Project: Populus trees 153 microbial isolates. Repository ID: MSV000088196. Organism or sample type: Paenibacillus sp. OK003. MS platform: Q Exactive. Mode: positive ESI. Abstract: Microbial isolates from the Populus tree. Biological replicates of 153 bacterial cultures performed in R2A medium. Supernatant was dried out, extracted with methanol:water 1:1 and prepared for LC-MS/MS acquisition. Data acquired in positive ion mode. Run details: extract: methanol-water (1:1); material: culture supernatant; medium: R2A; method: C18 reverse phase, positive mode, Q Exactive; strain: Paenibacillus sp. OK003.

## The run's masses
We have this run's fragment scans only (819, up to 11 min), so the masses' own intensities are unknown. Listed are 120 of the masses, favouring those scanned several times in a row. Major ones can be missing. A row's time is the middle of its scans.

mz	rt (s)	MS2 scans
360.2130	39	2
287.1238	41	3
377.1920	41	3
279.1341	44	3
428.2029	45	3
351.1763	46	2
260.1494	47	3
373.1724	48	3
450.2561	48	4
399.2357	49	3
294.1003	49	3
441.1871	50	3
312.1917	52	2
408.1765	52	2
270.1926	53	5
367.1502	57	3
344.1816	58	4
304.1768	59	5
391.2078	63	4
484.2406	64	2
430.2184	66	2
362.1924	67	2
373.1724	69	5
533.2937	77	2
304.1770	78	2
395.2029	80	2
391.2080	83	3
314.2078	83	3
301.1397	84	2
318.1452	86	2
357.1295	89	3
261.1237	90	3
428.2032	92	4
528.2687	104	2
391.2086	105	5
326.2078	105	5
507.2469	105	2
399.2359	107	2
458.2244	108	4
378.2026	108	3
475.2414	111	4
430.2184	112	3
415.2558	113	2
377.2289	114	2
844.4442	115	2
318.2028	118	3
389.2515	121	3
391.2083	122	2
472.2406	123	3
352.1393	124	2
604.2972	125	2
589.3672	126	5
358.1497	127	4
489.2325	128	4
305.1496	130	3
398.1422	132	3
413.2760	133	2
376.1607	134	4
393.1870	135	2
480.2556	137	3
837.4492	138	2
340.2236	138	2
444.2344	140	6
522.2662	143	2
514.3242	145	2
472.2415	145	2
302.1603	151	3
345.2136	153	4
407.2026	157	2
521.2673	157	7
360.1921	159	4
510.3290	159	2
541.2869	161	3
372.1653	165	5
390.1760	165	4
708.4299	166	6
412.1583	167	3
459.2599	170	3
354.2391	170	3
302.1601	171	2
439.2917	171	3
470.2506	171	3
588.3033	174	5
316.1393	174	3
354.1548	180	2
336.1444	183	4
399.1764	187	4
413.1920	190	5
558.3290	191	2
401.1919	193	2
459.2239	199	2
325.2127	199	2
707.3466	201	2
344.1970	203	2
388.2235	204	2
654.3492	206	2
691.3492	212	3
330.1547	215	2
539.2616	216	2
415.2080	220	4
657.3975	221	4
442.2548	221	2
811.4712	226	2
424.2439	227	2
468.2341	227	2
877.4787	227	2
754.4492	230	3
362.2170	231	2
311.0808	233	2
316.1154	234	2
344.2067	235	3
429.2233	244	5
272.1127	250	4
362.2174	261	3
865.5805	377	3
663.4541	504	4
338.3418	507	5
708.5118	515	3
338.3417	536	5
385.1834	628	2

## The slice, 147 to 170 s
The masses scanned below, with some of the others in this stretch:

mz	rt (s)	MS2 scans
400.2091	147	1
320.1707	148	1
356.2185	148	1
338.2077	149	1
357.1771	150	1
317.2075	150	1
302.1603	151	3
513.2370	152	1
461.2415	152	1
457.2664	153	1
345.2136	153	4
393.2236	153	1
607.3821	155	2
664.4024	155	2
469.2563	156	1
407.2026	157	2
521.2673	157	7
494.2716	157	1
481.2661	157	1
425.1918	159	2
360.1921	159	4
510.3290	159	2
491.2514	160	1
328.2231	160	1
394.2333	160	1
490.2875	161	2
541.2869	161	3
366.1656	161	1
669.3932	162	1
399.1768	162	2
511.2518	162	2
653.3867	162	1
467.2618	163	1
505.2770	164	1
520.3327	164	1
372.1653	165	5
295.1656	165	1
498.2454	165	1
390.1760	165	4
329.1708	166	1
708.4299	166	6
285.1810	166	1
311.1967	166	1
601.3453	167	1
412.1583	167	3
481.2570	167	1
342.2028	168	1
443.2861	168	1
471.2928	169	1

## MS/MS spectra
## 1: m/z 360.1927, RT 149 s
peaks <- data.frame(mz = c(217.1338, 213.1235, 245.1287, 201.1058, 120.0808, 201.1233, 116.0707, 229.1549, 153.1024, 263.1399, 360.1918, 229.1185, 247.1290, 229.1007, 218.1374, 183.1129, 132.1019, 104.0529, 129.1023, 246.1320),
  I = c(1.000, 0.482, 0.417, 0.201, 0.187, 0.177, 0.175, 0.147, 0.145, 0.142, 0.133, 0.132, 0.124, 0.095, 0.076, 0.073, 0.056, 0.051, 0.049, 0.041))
Likely Phe-Pro-Pro, NC(Cc1ccccc1)C(=O)N1CCCC1C(=O)N1CCCC1C(=O)O or a close isomer (C19H25N3O4, [M+H]+).
Assigned peaks:
- 116.0707 = C5H10NO2+
- 132.1019 = C6H14NO2+
- 153.1024 = C8H13N2O+
- 183.1129 = C9H15N2O2+
- 201.1233 = C9H17N2O3+
- 213.1235 = C10H17N2O3+
- 217.1338 = C13H17N2O+
- 229.1007 = C18H13+
- 229.1185 = C10H17N2O4+
- 229.1549 = C11H21N2O3+
- 245.1287 = C14H17N2O2+
- 263.1399 = C14H19N2O3+ (loss of C5H7NO)
- 360.1918 = precursor

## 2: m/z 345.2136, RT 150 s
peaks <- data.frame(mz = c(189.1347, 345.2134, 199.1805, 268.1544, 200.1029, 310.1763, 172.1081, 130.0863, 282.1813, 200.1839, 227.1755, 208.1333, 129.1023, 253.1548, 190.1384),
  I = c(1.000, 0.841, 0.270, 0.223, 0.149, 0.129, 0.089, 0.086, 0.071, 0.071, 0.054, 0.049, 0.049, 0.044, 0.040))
Ion formula probably C15H29N4O5+.
Assigned peaks:
- 130.0863 = C6H12NO2+
- 172.1081 = C7H14N3O2+
- 189.1347 = C7H17N4O2+
- 199.1805 = C11H23N2O+
- 200.1029 = C8H14N3O3+
- 208.1333 = C12H18NO2+
- 227.1755 = C12H23N2O2+
- 253.1548 = C13H21N2O3+ (loss of C2H8N2O2)
- 268.1544 = C14H22NO4+ (loss of CH7N3O)
- 282.1813 = C14H24N3O3+ (loss of CH5NO2)
- 310.1763 = C15H24N3O4+ (loss of H2O + NH3)
- 345.2134 = precursor

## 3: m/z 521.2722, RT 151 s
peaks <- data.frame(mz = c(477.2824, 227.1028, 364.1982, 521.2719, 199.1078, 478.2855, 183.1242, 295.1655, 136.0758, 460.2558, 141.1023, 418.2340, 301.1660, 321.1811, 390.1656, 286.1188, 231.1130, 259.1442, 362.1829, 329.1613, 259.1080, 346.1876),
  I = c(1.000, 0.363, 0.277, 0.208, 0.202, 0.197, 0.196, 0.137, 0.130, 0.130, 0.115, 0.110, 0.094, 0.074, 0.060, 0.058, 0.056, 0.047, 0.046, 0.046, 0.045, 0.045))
Ion formula probably C24H37N6O7+.
Assigned peaks:
- 136.0758 = C8H10NO+
- 141.1023 = C7H13N2O+
- 183.1242 = C8H15N4O+
- 199.1078 = C9H15N2O3+
- 227.1028 = C10H15N2O4+
- 231.1130 = C13H15N2O2+
- 259.1080 = C14H15N2O3+
- 259.1442 = C15H19N2O2+
- 286.1188 = C15H16N3O3+
- 295.1655 = C15H23N2O4+
- 321.1811 = C17H25N2O4+
- 329.1613 = C17H21N4O3+
- 362.1829 = C17H24N5O4+
- 364.1982 = C17H26N5O4+
- 390.1656 = C19H24N3O6+
- 418.2340 = C22H32N3O5+
- 460.2558 = C23H34N5O5+ (loss of CH3NO2)
- 477.2824 = C23H37N6O5+ (loss of CO2)
- 521.2719 = precursor

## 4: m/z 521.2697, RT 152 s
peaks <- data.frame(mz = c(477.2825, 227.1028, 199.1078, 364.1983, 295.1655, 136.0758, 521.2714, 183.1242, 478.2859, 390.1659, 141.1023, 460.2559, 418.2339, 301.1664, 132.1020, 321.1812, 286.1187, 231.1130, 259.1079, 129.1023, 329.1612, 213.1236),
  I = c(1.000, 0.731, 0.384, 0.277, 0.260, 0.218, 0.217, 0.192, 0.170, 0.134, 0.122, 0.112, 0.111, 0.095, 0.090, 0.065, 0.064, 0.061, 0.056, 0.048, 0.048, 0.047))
Ion formula probably C23H41N2O11+. A better scan would help confirm this.
Assigned peaks:
- 132.1020 = C6H14NO2+
- 136.0758 = C8H10NO+
- 141.1023 = C7H13N2O+
- 199.1078 = C9H15N2O3+
- 213.1236 = C10H17N2O3+
- 227.1028 = C10H15N2O4+
- 231.1130 = C13H15N2O2+
- 259.1079 = C14H15N2O3+
- 295.1655 = C15H23N2O4+
- 364.1983 = C16H30NO8+
- 460.2559 = C22H38NO9+ (loss of CH3NO2)
- 477.2825 = C22H41N2O9+ (loss of CO2)
- 521.2714 = precursor

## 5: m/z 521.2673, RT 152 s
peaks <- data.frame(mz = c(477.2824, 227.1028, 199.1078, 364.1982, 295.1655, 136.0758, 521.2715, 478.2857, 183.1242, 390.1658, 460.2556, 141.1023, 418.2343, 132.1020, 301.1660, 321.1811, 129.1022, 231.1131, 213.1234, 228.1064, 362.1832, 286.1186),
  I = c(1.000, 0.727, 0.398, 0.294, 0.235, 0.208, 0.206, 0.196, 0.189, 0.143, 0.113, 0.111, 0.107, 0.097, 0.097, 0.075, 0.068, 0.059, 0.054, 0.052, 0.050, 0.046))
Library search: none. No formula scored well. Fragments with one fitting formula: 141.1023 C7H13N2O+, 136.0758 C8H10NO+, 132.1020 C6H14NO2+.

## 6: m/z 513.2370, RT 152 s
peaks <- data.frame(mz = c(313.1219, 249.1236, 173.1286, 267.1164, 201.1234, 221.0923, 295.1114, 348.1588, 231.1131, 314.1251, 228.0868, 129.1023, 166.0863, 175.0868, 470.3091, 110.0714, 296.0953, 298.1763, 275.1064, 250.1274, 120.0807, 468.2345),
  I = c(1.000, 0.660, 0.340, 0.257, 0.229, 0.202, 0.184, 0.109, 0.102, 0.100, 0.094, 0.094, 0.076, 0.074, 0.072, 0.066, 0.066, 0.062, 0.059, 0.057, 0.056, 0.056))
Ion C23H37N4O7S+, likely [M+H]+ of C23H36N4O7S; structure open. Likely class: Carboxylic acids and derivatives.
Assigned peaks:
- 110.0714 = C5H8N3+
- 166.0863 = C9H12NO2+
- 173.1286 = C8H17N2O2+
- 175.0868 = C10H11N2O+
- 201.1234 = C9H17N2O3+
- 221.0923 = C11H13N2O3+
- 228.0868 = C10H14NO5+
- 231.1131 = C13H15N2O2+
- 249.1236 = C13H17N2O3+
- 295.1114 = C14H19N2O3S+
- 296.0953 = C14H18NO4S+
- 298.1763 = C14H24N3O4+
- 313.1219 = C14H21N2O4S+

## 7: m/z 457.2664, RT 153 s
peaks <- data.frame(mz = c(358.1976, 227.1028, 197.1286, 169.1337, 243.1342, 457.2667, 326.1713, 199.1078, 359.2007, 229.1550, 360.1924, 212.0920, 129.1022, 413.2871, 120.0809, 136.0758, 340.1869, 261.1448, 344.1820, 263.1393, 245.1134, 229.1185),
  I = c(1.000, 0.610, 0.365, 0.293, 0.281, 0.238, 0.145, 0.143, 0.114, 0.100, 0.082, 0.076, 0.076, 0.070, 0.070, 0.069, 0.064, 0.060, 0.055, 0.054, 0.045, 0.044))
Ion C21H37N4O7+, likely [M+H]+ of C21H36N4O7; structure open.
Assigned peaks:
- 136.0758 = C8H10NO+
- 169.1337 = C9H17N2O+
- 197.1286 = C10H17N2O2+
- 199.1078 = C9H15N2O3+
- 212.0920 = C10H14NO4+
- 227.1028 = C10H15N2O4+
- 229.1185 = C10H17N2O4+
- 229.1550 = C11H21N2O3+
- 243.1342 = C11H19N2O4+
- 245.1134 = C10H17N2O5+
- 261.1448 = C11H21N2O5+
- 263.1393 = C14H19N2O3+
- 326.1713 = C15H24N3O5+
- 340.1869 = C16H26N3O5+
- 344.1820 = C15H26N3O6+
- 358.1976 = C16H28N3O6+ (loss of C5H9NO)
- 360.1924 = C19H26N3O4+
- 457.2667 = precursor

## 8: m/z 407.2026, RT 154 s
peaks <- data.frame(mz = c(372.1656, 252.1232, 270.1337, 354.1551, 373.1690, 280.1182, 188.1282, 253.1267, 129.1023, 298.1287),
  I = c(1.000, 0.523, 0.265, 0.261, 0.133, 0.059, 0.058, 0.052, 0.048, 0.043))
Ion formula probably C17H31N2O9+. Another ion of the same compound would help confirm this.
Assigned peaks:
- 188.1282 = C9H18NO3+
- 270.1337 = C13H20NO5+
- 280.1182 = C14H18NO5+
- 298.1287 = C14H20NO6+
- 354.1551 = C17H24NO7+ (loss of 2 H2O + NH3)
- 372.1656 = C17H26NO8+ (loss of H2O + NH3)

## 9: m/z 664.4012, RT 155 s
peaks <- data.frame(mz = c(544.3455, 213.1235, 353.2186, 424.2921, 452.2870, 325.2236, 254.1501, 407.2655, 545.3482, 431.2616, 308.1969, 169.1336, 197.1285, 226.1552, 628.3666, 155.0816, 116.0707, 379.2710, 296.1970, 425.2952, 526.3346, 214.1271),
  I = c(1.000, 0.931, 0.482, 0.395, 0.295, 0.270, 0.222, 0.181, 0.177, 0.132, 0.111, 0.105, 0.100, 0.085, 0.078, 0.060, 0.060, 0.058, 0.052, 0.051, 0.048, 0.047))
Ion C32H54N7O8+, likely [M+H]+ of C32H53N7O8; structure open.
Assigned peaks:
- 116.0707 = C5H10NO2+
- 155.0816 = C7H11N2O2+
- 169.1336 = C9H17N2O+
- 197.1285 = C10H17N2O2+
- 213.1235 = C10H17N2O3+
- 226.1552 = C11H20N3O2+
- 254.1501 = C12H20N3O3+
- 296.1970 = C15H26N3O3+
- 308.1969 = C16H26N3O3+
- 379.2710 = C20H35N4O3+
- 431.2616 = C18H35N6O6+
- 452.2870 = C22H38N5O5+
- 526.3346 = C24H44N7O6+
- 544.3455 = C24H46N7O7+

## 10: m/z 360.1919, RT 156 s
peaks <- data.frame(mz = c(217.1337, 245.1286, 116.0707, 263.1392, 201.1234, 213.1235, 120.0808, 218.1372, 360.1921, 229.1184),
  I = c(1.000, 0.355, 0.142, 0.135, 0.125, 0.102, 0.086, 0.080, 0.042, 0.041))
Likely Pro-Phe-Pro, O=C(NC(Cc1ccccc1)C(=O)N1CCCC1C(=O)O)C1CCCN1 or a close isomer (C19H25N3O4, [M+H]+).
Assigned peaks:
- 116.0707 = C5H10NO2+
- 201.1234 = C9H17N2O3+
- 213.1235 = C10H17N2O3+
- 217.1337 = C13H17N2O+
- 229.1184 = C10H17N2O4+
- 245.1286 = C14H17N2O2+
- 263.1392 = C14H19N2O3+ (loss of C5H7NO)
- 360.1921 = precursor

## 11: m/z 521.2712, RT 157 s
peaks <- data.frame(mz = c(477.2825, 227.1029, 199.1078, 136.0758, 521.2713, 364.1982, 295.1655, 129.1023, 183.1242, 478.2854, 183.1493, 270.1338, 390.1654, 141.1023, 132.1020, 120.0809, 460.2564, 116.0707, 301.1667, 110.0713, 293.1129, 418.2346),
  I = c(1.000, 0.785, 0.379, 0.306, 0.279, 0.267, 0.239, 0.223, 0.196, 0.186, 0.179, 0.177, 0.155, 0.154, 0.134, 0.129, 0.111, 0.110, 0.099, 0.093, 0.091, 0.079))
Ion C23H41N2O11+, likely [M+H]+ of C23H40N2O11; structure open. A better scan would help confirm this.
Assigned peaks:
- 116.0707 = C5H10NO2+
- 132.1020 = C6H14NO2+
- 136.0758 = C8H10NO+
- 141.1023 = C7H13N2O+
- 183.1493 = C10H19N2O+
- 199.1078 = C9H15N2O3+
- 227.1029 = C10H15N2O4+
- 270.1338 = C13H20NO5+
- 295.1655 = C15H23N2O4+
- 364.1982 = C16H30NO8+
- 460.2564 = C22H38NO9+ (loss of CH3NO2)
- 477.2825 = C22H41N2O9+ (loss of CO2)
- 521.2713 = precursor

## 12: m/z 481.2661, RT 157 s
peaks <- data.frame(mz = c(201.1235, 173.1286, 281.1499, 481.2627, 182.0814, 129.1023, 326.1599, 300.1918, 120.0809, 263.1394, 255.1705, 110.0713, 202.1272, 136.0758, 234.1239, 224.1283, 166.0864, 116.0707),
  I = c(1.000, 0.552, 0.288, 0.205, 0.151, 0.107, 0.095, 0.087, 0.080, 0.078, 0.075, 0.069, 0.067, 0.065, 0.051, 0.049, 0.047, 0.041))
Ion C23H37N4O7+, likely [M+H]+ of C23H36N4O7; structure open. Likely class: Polypeptides.
Assigned peaks:
- 110.0713 = C5H8N3+
- 116.0707 = C5H10NO2+
- 136.0758 = C8H10NO+
- 166.0864 = C9H12NO2+
- 173.1286 = C8H17N2O2+
- 182.0814 = C9H12NO3+
- 201.1235 = C9H17N2O3+
- 224.1283 = C12H18NO3+
- 234.1239 = C12H16N3O2+
- 255.1705 = C13H23N2O3+
- 263.1394 = C14H19N2O3+
- 281.1499 = C14H21N2O4+
- 300.1918 = C14H26N3O4+
- 326.1599 = C16H24NO6+
- 481.2627 = precursor
Candidates for C23H36N4O7 [M+H]+, with the chance of each:
- CCC(C)C(NC(=O)C(N)CO)C(=O)NC(C(=O)NC(Cc1ccc(O)cc1)C(=O)O)C(C)C (in silico), p=0.06
- CC(C)CC(NC(=O)C(N)CO)C(=O)NC(C(=O)NC(Cc1ccc(O)cc1)C(=O)O)C(C)C (in silico), p=0.04
- not listed, p=0.90

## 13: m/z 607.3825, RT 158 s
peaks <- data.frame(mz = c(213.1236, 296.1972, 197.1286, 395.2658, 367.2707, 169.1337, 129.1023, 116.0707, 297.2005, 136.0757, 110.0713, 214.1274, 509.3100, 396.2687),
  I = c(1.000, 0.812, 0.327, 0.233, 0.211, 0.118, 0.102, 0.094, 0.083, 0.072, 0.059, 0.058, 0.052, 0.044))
Tentatively CC(C)C(NC(=O)C1CCCN1)C(=O)NC(C(=O)NC(C(=O)N1CCCC1C(=O)N1CCCC1C(=O)O)C(C)C)C(C)C or a related isomer (C30H50N6O7, [M+H]+).
Assigned peaks:
- 110.0713 = C5H8N3+
- 116.0707 = C5H10NO2+
- 136.0757 = C8H10NO+
- 169.1337 = C9H17N2O+
- 197.1286 = C10H17N2O2+
- 213.1236 = C10H17N2O3+
- 296.1972 = C15H26N3O3+
- 395.2658 = C20H35N4O4+

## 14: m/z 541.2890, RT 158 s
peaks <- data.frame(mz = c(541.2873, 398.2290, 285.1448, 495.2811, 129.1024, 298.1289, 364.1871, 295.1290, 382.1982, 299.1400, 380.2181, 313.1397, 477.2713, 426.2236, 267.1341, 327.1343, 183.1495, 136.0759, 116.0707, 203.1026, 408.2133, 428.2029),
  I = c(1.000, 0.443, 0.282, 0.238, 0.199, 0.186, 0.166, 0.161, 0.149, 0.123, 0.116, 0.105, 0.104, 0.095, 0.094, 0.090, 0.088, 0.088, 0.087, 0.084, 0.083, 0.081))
Ion formula probably C25H41N4O9+.
Assigned peaks:
- 116.0707 = C5H10NO2+
- 136.0759 = C8H10NO+
- 183.1495 = C10H19N2O+
- 203.1026 = C8H15N2O4+
- 267.1341 = C13H19N2O4+
- 285.1448 = C13H21N2O5+
- 295.1290 = C14H19N2O5+
- 298.1289 = C14H20NO6+
- 313.1397 = C14H21N2O6+
- 364.1871 = C18H26N3O5+
- 380.2181 = C19H30N3O5+
- 382.1982 = C18H28N3O6+
- 398.2290 = C19H32N3O6+
- 408.2133 = C20H30N3O6+
- 426.2236 = C20H32N3O7+
- 428.2029 = C19H30N3O8+
- 477.2713 = C24H37N4O6+ (loss of CH2O2 + H2O)
- 495.2811 = C24H39N4O7+ (loss of CH2O2)
- 541.2873 = precursor

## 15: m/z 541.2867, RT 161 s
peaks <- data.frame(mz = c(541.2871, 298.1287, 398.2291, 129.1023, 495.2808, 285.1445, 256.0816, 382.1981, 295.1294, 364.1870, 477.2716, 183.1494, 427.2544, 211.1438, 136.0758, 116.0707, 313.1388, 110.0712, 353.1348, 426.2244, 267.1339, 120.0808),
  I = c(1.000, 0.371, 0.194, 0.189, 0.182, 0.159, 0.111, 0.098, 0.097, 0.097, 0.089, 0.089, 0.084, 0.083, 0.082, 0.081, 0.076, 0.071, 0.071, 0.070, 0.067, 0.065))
Ion formula probably C25H41N4O9+.
Assigned peaks:
- 110.0712 = C5H8N3+
- 116.0707 = C5H10NO2+
- 136.0758 = C8H10NO+
- 183.1494 = C10H19N2O+
- 211.1438 = C11H19N2O2+
- 256.0816 = C11H14NO6+
- 267.1339 = C13H19N2O4+
- 285.1445 = C13H21N2O5+
- 295.1294 = C14H19N2O5+
- 298.1287 = C14H20NO6+
- 313.1388 = C14H21N2O6+
- 353.1348 = C16H21N2O7+
- 364.1870 = C18H26N3O5+
- 382.1981 = C18H28N3O6+
- 398.2291 = C19H32N3O6+
- 426.2244 = C20H32N3O7+
- 427.2544 = C20H35N4O6+
- 477.2716 = C24H37N4O6+ (loss of CH2O2 + H2O)
- 495.2808 = C24H39N4O7+ (loss of CH2O2)
- 541.2871 = precursor

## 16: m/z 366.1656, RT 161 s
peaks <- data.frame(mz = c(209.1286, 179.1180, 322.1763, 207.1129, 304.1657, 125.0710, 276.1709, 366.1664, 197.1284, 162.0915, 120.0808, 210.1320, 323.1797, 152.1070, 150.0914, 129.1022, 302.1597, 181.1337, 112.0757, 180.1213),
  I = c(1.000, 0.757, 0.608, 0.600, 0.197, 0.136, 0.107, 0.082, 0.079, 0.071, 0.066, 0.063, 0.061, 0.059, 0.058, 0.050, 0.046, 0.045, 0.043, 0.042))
Ion C17H24N3O6+, likely [M+H]+ of C17H23N3O6; structure open. Likely class: Carboxylic acids and derivatives.
Assigned peaks:
- 112.0757 = C6H10NO+
- 125.0710 = C6H9N2O+
- 150.0914 = C9H12NO+
- 152.1070 = C9H14NO+
- 162.0915 = C10H12NO+
- 179.1180 = C10H15N2O+
- 181.1337 = C10H17N2O+
- 197.1284 = C10H17N2O2+
- 207.1129 = C11H15N2O2+
- 209.1286 = C11H17N2O2+
- 276.1709 = C15H22N3O2+ (loss of C2H2O4)
- 304.1657 = C16H22N3O3+ (loss of CH2O3)
- 322.1763 = C16H24N3O4+ (loss of CO2)
- 366.1664 = precursor

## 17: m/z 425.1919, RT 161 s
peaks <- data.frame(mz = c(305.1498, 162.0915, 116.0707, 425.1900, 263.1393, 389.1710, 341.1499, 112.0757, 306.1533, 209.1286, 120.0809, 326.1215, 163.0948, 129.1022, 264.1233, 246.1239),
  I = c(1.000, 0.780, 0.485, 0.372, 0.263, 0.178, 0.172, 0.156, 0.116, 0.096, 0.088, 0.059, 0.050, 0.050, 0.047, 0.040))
Ion C20H29N2O8+, likely [M+H]+ of C20H28N2O8; structure open.
Assigned peaks:
- 112.0757 = C6H10NO+
- 116.0707 = C5H10NO2+
- 162.0915 = C10H12NO+
- 209.1286 = C11H17N2O2+
- 263.1393 = C14H19N2O3+
- 264.1233 = C14H18NO4+
- 305.1498 = C16H21N2O4+
- 341.1499 = C19H21N2O4+
- 389.1710 = C20H25N2O6+ (loss of 2 H2O)
- 425.1900 = precursor

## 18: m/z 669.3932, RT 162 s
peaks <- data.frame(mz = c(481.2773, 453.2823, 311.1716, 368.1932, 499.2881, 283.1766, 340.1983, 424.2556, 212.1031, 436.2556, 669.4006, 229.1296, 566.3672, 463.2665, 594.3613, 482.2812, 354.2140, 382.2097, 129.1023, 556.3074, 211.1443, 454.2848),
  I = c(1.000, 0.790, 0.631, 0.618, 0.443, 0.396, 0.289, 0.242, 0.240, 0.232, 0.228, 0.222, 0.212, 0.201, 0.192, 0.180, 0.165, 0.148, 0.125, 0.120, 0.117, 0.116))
Ion C30H53N8O9+, likely [M+H]+ of C30H52N8O9; structure open. Likely class: Polypeptides.
Assigned peaks:
- 211.1443 = C11H19N2O2+
- 212.1031 = C9H14N3O3+
- 229.1296 = C9H17N4O3+
- 283.1766 = C13H23N4O3+
- 311.1716 = C14H23N4O4+
- 382.2097 = C17H28N5O5+
- 481.2773 = C22H37N6O6+
- 499.2881 = C22H39N6O7+
- 556.3074 = C24H42N7O8+
- 566.3672 = C27H48N7O6+
- 594.3613 = C28H48N7O7+ (loss of C2H5NO2)
- 669.4006 = precursor

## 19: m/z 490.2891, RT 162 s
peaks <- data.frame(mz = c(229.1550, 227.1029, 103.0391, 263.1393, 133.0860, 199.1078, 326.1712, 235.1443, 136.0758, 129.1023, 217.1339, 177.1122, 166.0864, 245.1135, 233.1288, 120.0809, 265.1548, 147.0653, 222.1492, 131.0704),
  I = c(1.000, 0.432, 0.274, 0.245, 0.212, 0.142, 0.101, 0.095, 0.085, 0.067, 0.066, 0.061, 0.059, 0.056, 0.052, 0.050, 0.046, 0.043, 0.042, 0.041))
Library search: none. Candidate ion formulas, none certain: C24H41N3NaO6+, score 0.14. Fragments with one fitting formula: 136.0758 C8H10NO+, 133.0860 C6H13O3+, 103.0391 C4H7O3+.

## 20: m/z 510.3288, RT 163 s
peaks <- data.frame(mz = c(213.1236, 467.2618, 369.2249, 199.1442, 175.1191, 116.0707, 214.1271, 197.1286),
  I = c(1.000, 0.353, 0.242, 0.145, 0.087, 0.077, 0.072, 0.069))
Tentatively CC(C)C(N)C(=O)NC(C(=O)NC(C(=O)N1CCCC1C(=O)N1CCCC1C(=O)O)C(C)C)C(C)C or a related isomer (C25H43N5O6, [M+H]+).
Assigned peaks:
- 116.0707 = C5H10NO2+
- 175.1191 = C6H15N4O2+
- 197.1286 = C10H17N2O2+
- 199.1442 = C10H19N2O2+
- 213.1236 = C10H17N2O3+
- 369.2249 = C18H31N3O5+•
Candidates for C25H43N5O6 [M+H]+, with the chance of each:
- CC(C)C(N)C(=O)NC(C(=O)NC(C(=O)N1CCCC1C(=O)N1CCCC1C(=O)O)C(C)C)C(C)C, p=0.27
- not listed, p=0.73

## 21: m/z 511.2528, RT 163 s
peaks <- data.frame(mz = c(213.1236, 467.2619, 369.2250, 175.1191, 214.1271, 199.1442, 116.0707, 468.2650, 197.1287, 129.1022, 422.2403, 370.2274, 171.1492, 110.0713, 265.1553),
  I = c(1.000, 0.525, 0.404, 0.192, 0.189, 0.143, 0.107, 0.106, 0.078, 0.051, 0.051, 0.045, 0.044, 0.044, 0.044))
Ion C25H36N4NaO6+, likely [M+Na]+ of C25H36N4O6; structure open. Another ion of the same compound would help confirm this.
Assigned peaks:
- 110.0713 = C5H8N3+
- 116.0707 = C5H10NO2+
- 171.1492 = C9H19N2O+
- 175.1191 = C6H15N4O2+
- 197.1287 = C10H17N2O2+
- 199.1442 = C10H19N2O2+
- 213.1236 = C10H17N2O3+
- 265.1553 = C14H21N2O3+
- 422.2403 = C23H33N3NaO3+ (loss of C2H3NO3)
- 467.2619 = C24H36N4NaO4+ (loss of CO2)

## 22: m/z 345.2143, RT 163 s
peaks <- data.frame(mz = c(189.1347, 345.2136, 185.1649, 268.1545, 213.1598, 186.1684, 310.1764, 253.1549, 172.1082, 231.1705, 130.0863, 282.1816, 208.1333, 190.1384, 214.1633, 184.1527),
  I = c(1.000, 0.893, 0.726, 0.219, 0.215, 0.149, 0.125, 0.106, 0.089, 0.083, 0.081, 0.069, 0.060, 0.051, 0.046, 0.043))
Ion formula probably C15H29N4O5+.
Assigned peaks:
- 130.0863 = C6H12NO2+
- 172.1082 = C7H14N3O2+
- 185.1649 = C10H21N2O+
- 189.1347 = C7H17N4O2+
- 208.1333 = C12H18NO2+
- 213.1598 = C11H21N2O2+
- 231.1705 = C11H23N2O3+
- 253.1549 = C13H21N2O3+ (loss of C2H8N2O2)
- 268.1545 = C14H22NO4+ (loss of CH7N3O)
- 282.1816 = C14H24N3O3+ (loss of CH5NO2)
- 310.1764 = C15H24N3O4+ (loss of H2O + NH3)
- 345.2136 = precursor

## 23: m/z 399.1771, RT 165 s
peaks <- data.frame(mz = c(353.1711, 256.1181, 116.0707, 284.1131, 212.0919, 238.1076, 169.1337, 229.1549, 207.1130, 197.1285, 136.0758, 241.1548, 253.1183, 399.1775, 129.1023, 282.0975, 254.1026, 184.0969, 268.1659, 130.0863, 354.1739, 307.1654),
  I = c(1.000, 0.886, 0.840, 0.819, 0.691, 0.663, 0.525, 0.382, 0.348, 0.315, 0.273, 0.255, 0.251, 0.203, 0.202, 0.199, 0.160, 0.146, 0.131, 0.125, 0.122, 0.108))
Ion C18H27N2O8+, likely [M+H]+ of C18H26N2O8; structure open.
Assigned peaks:
- 116.0707 = C5H10NO2+
- 130.0863 = C6H12NO2+
- 136.0758 = C8H10NO+
- 169.1337 = C9H17N2O+
- 184.0969 = C9H14NO3+
- 197.1285 = C10H17N2O2+
- 207.1130 = C11H15N2O2+
- 212.0919 = C10H14NO4+
- 229.1549 = C11H21N2O3+
- 238.1076 = C12H16NO4+
- 241.1548 = C12H21N2O3+
- 253.1183 = C12H17N2O4+
- 254.1026 = C12H16NO5+
- 256.1181 = C12H18NO5+
- 282.0975 = C13H16NO6+
- 284.1131 = C13H18NO6+
- 307.1654 = C16H23N2O4+ (loss of C2H4O4)
- 353.1711 = C17H25N2O6+ (loss of CH2O2)
- 399.1775 = precursor

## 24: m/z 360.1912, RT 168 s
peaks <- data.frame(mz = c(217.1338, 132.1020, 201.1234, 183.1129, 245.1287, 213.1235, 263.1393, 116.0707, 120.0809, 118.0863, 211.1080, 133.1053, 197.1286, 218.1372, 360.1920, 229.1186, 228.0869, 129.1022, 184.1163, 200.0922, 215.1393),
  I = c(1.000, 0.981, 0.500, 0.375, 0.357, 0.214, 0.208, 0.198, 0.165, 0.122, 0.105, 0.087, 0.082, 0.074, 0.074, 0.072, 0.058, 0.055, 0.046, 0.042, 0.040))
Ion C19H26N3O4+, likely [M+H]+ of C19H25N3O4; structure open.
Assigned peaks:
- 116.0707 = C5H10NO2+
- 118.0863 = C5H12NO2+
- 132.1020 = C6H14NO2+
- 183.1129 = C9H15N2O2+
- 197.1286 = C10H17N2O2+
- 200.0922 = C9H14NO4+
- 201.1234 = C9H17N2O3+
- 211.1080 = C10H15N2O3+
- 213.1235 = C10H17N2O3+
- 215.1393 = C10H19N2O3+
- 217.1338 = C13H17N2O+
- 229.1186 = C10H17N2O4+
- 245.1287 = C14H17N2O2+
- 263.1393 = C14H19N2O3+ (loss of C5H7NO)
- 360.1920 = precursor
Candidates for C19H25N3O4 [M+H]+, with the chance of each:
- Pro-Phe-Pro, O=C(NC(Cc1ccccc1)C(=O)N1CCCC1C(=O)O)C1CCCN1, p=0.46
- Phe-Pro-Pro, NC(Cc1ccccc1)C(=O)N1CCCC1C(=O)N1CCCC1C(=O)O, p=0.19
- not listed, p=0.35

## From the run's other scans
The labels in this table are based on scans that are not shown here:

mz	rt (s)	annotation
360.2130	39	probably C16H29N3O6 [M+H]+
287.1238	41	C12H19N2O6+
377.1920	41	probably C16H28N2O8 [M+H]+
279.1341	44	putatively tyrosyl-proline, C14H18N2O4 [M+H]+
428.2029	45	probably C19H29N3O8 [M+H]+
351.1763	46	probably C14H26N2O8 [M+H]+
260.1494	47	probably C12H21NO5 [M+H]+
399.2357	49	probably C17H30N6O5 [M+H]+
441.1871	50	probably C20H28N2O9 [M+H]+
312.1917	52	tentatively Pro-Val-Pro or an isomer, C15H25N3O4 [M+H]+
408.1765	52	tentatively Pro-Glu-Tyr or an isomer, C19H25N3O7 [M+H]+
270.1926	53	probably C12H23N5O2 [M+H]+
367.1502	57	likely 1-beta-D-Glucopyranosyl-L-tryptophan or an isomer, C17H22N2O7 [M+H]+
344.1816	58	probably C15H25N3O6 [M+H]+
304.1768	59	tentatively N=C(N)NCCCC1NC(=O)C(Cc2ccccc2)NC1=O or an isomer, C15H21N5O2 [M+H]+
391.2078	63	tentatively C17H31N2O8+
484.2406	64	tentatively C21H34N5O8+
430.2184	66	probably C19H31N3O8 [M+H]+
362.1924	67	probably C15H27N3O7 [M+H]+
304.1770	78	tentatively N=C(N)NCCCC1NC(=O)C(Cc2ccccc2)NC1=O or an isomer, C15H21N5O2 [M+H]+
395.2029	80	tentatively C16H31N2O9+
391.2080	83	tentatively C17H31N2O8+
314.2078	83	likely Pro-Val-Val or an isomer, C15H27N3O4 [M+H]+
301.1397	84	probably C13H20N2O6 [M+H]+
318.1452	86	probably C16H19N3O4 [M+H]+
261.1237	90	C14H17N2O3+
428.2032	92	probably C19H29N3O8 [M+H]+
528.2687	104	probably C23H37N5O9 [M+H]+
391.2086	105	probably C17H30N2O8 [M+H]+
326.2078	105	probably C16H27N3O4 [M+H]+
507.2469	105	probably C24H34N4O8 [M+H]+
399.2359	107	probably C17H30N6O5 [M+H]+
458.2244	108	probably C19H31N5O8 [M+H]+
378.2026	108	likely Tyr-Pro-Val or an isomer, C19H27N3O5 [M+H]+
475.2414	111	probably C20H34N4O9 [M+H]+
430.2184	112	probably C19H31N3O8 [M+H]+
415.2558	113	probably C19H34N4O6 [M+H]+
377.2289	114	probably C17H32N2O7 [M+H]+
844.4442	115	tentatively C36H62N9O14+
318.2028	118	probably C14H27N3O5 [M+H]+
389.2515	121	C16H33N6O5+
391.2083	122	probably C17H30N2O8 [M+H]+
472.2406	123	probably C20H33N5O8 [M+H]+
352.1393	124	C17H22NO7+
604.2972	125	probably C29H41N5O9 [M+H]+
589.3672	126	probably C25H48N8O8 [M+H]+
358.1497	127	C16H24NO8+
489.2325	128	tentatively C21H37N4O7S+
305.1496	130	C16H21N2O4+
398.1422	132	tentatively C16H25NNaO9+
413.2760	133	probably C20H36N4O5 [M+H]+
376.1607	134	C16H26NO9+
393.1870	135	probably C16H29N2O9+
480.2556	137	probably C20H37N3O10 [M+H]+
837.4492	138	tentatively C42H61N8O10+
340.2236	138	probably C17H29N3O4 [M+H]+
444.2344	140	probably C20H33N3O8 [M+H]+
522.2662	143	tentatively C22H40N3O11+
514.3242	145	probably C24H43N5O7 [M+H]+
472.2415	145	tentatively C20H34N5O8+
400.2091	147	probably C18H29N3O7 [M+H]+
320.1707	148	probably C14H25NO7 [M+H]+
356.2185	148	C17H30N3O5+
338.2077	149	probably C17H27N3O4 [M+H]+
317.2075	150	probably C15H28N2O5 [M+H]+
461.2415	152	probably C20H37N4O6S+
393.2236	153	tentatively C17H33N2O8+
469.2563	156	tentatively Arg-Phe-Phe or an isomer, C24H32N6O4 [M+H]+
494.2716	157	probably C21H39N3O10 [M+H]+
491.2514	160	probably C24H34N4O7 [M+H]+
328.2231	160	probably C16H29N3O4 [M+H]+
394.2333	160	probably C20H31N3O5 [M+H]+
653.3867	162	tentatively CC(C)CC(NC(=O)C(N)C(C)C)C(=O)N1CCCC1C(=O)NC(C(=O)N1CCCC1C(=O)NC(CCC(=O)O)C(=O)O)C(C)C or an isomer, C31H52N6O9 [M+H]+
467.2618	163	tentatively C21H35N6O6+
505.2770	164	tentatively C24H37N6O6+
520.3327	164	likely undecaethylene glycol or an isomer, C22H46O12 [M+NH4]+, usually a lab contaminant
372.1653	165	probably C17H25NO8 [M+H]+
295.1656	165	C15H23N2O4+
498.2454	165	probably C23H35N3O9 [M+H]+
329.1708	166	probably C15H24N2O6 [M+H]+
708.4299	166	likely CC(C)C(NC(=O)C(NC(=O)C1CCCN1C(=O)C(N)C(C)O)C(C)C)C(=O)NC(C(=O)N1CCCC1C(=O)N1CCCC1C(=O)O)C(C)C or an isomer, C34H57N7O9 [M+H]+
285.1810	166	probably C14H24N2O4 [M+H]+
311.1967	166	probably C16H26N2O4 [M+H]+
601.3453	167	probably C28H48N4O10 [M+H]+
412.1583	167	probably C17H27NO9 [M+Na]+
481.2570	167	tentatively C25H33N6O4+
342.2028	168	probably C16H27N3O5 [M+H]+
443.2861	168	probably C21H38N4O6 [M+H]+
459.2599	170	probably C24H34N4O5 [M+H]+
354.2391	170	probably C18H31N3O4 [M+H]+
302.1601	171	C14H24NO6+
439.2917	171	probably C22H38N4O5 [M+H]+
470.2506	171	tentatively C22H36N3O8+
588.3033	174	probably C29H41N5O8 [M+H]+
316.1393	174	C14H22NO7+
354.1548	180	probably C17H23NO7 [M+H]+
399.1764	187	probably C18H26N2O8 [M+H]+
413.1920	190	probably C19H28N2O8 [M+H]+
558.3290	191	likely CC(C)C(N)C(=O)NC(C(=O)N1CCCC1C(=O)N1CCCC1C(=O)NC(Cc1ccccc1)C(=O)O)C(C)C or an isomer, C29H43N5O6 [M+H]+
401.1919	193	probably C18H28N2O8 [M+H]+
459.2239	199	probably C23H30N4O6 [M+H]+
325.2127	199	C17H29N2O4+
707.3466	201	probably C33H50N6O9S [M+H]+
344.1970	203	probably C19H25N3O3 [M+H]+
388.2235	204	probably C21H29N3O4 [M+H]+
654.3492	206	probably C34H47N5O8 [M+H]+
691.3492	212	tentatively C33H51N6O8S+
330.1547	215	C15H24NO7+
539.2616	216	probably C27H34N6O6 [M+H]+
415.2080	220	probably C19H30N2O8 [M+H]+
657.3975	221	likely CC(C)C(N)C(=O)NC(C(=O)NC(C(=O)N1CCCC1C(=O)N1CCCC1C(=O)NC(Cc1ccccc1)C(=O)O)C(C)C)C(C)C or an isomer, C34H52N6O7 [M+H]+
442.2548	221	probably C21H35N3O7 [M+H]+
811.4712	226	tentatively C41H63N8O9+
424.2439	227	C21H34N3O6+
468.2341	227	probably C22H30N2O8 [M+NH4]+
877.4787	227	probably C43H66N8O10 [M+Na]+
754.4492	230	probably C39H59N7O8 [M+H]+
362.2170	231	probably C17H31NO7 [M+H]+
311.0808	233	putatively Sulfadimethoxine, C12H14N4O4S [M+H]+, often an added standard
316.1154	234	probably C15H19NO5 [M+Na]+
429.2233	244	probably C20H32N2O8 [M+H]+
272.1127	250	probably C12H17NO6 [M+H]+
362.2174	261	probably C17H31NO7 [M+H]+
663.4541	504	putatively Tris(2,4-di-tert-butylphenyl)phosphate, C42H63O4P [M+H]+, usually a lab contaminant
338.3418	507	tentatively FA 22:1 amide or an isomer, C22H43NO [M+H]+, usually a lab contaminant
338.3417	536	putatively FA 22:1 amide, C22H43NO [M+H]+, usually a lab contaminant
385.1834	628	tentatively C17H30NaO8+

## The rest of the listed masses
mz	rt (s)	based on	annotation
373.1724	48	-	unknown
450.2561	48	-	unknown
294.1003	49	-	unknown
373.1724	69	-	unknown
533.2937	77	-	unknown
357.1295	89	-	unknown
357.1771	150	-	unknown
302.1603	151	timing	probably [M+H-H2O]+ of the molecule that gives 320.1707 (C14H25NO7)
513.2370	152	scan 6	probably C23H36N4O7S [M+H]+
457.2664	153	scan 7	probably C21H36N4O7 [M+H]+
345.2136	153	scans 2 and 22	tentatively C15H29N4O5+
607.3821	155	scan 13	tentatively CC(C)C(NC(=O)C1CCCN1)C(=O)NC(C(=O)NC(C(=O)N1CCCC1C(=O)N1CCCC1C(=O)O)C(C)C)C(C)C or an isomer, C30H50N6O7 [M+H]+
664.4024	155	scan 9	probably C32H53N7O8 [M+H]+
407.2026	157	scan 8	tentatively C17H31N2O9+
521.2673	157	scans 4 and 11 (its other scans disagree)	probably C23H40N2O11 [M+H]+
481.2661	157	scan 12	probably C23H36N4O7 [M+H]+
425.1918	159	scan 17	probably C20H28N2O8 [M+H]+
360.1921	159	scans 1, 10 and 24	likely Phe-Pro-Pro or an isomer, C19H25N3O4 [M+H]+
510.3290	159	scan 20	tentatively CC(C)C(N)C(=O)NC(C(=O)NC(C(=O)N1CCCC1C(=O)N1CCCC1C(=O)O)C(C)C)C(C)C or an isomer, C25H43N5O6 [M+H]+
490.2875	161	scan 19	unknown
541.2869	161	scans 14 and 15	tentatively C25H41N4O9+
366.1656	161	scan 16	probably C17H23N3O6 [M+H]+
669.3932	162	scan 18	probably C30H52N8O9 [M+H]+
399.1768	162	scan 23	probably C18H26N2O8 [M+H]+
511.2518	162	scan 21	probably C25H36N4O6 [M+Na]+
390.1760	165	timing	probably [M+H]+ of the molecule that gives 412.1583 (C17H27NO9)
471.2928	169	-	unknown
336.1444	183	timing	probably [M+H-H2O]+ of the molecule that gives 354.1548 (C17H23NO7)
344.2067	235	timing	probably [M+H-H2O]+ of the molecule that gives 362.2170 (C17H31NO7)
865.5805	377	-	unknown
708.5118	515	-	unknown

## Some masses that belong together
- At 148 s, 2 masses probably come from one molecule, C14H25NO7: 320.1707 [M+H]+ and 302.1603 [M+H-H2O]+.
- At 167 s, 2 masses probably come from one molecule, C17H27NO9: 412.1583 [M+Na]+ and 390.1760 [M+H]+.
- At 180 s, 2 masses probably come from one molecule, C17H23NO7: 354.1548 [M+H]+ and 336.1444 [M+H-H2O]+.
- At 231 s, 2 masses probably come from one molecule, C17H31NO7: 362.2170 [M+H]+ and 344.2067 [M+H-H2O]+.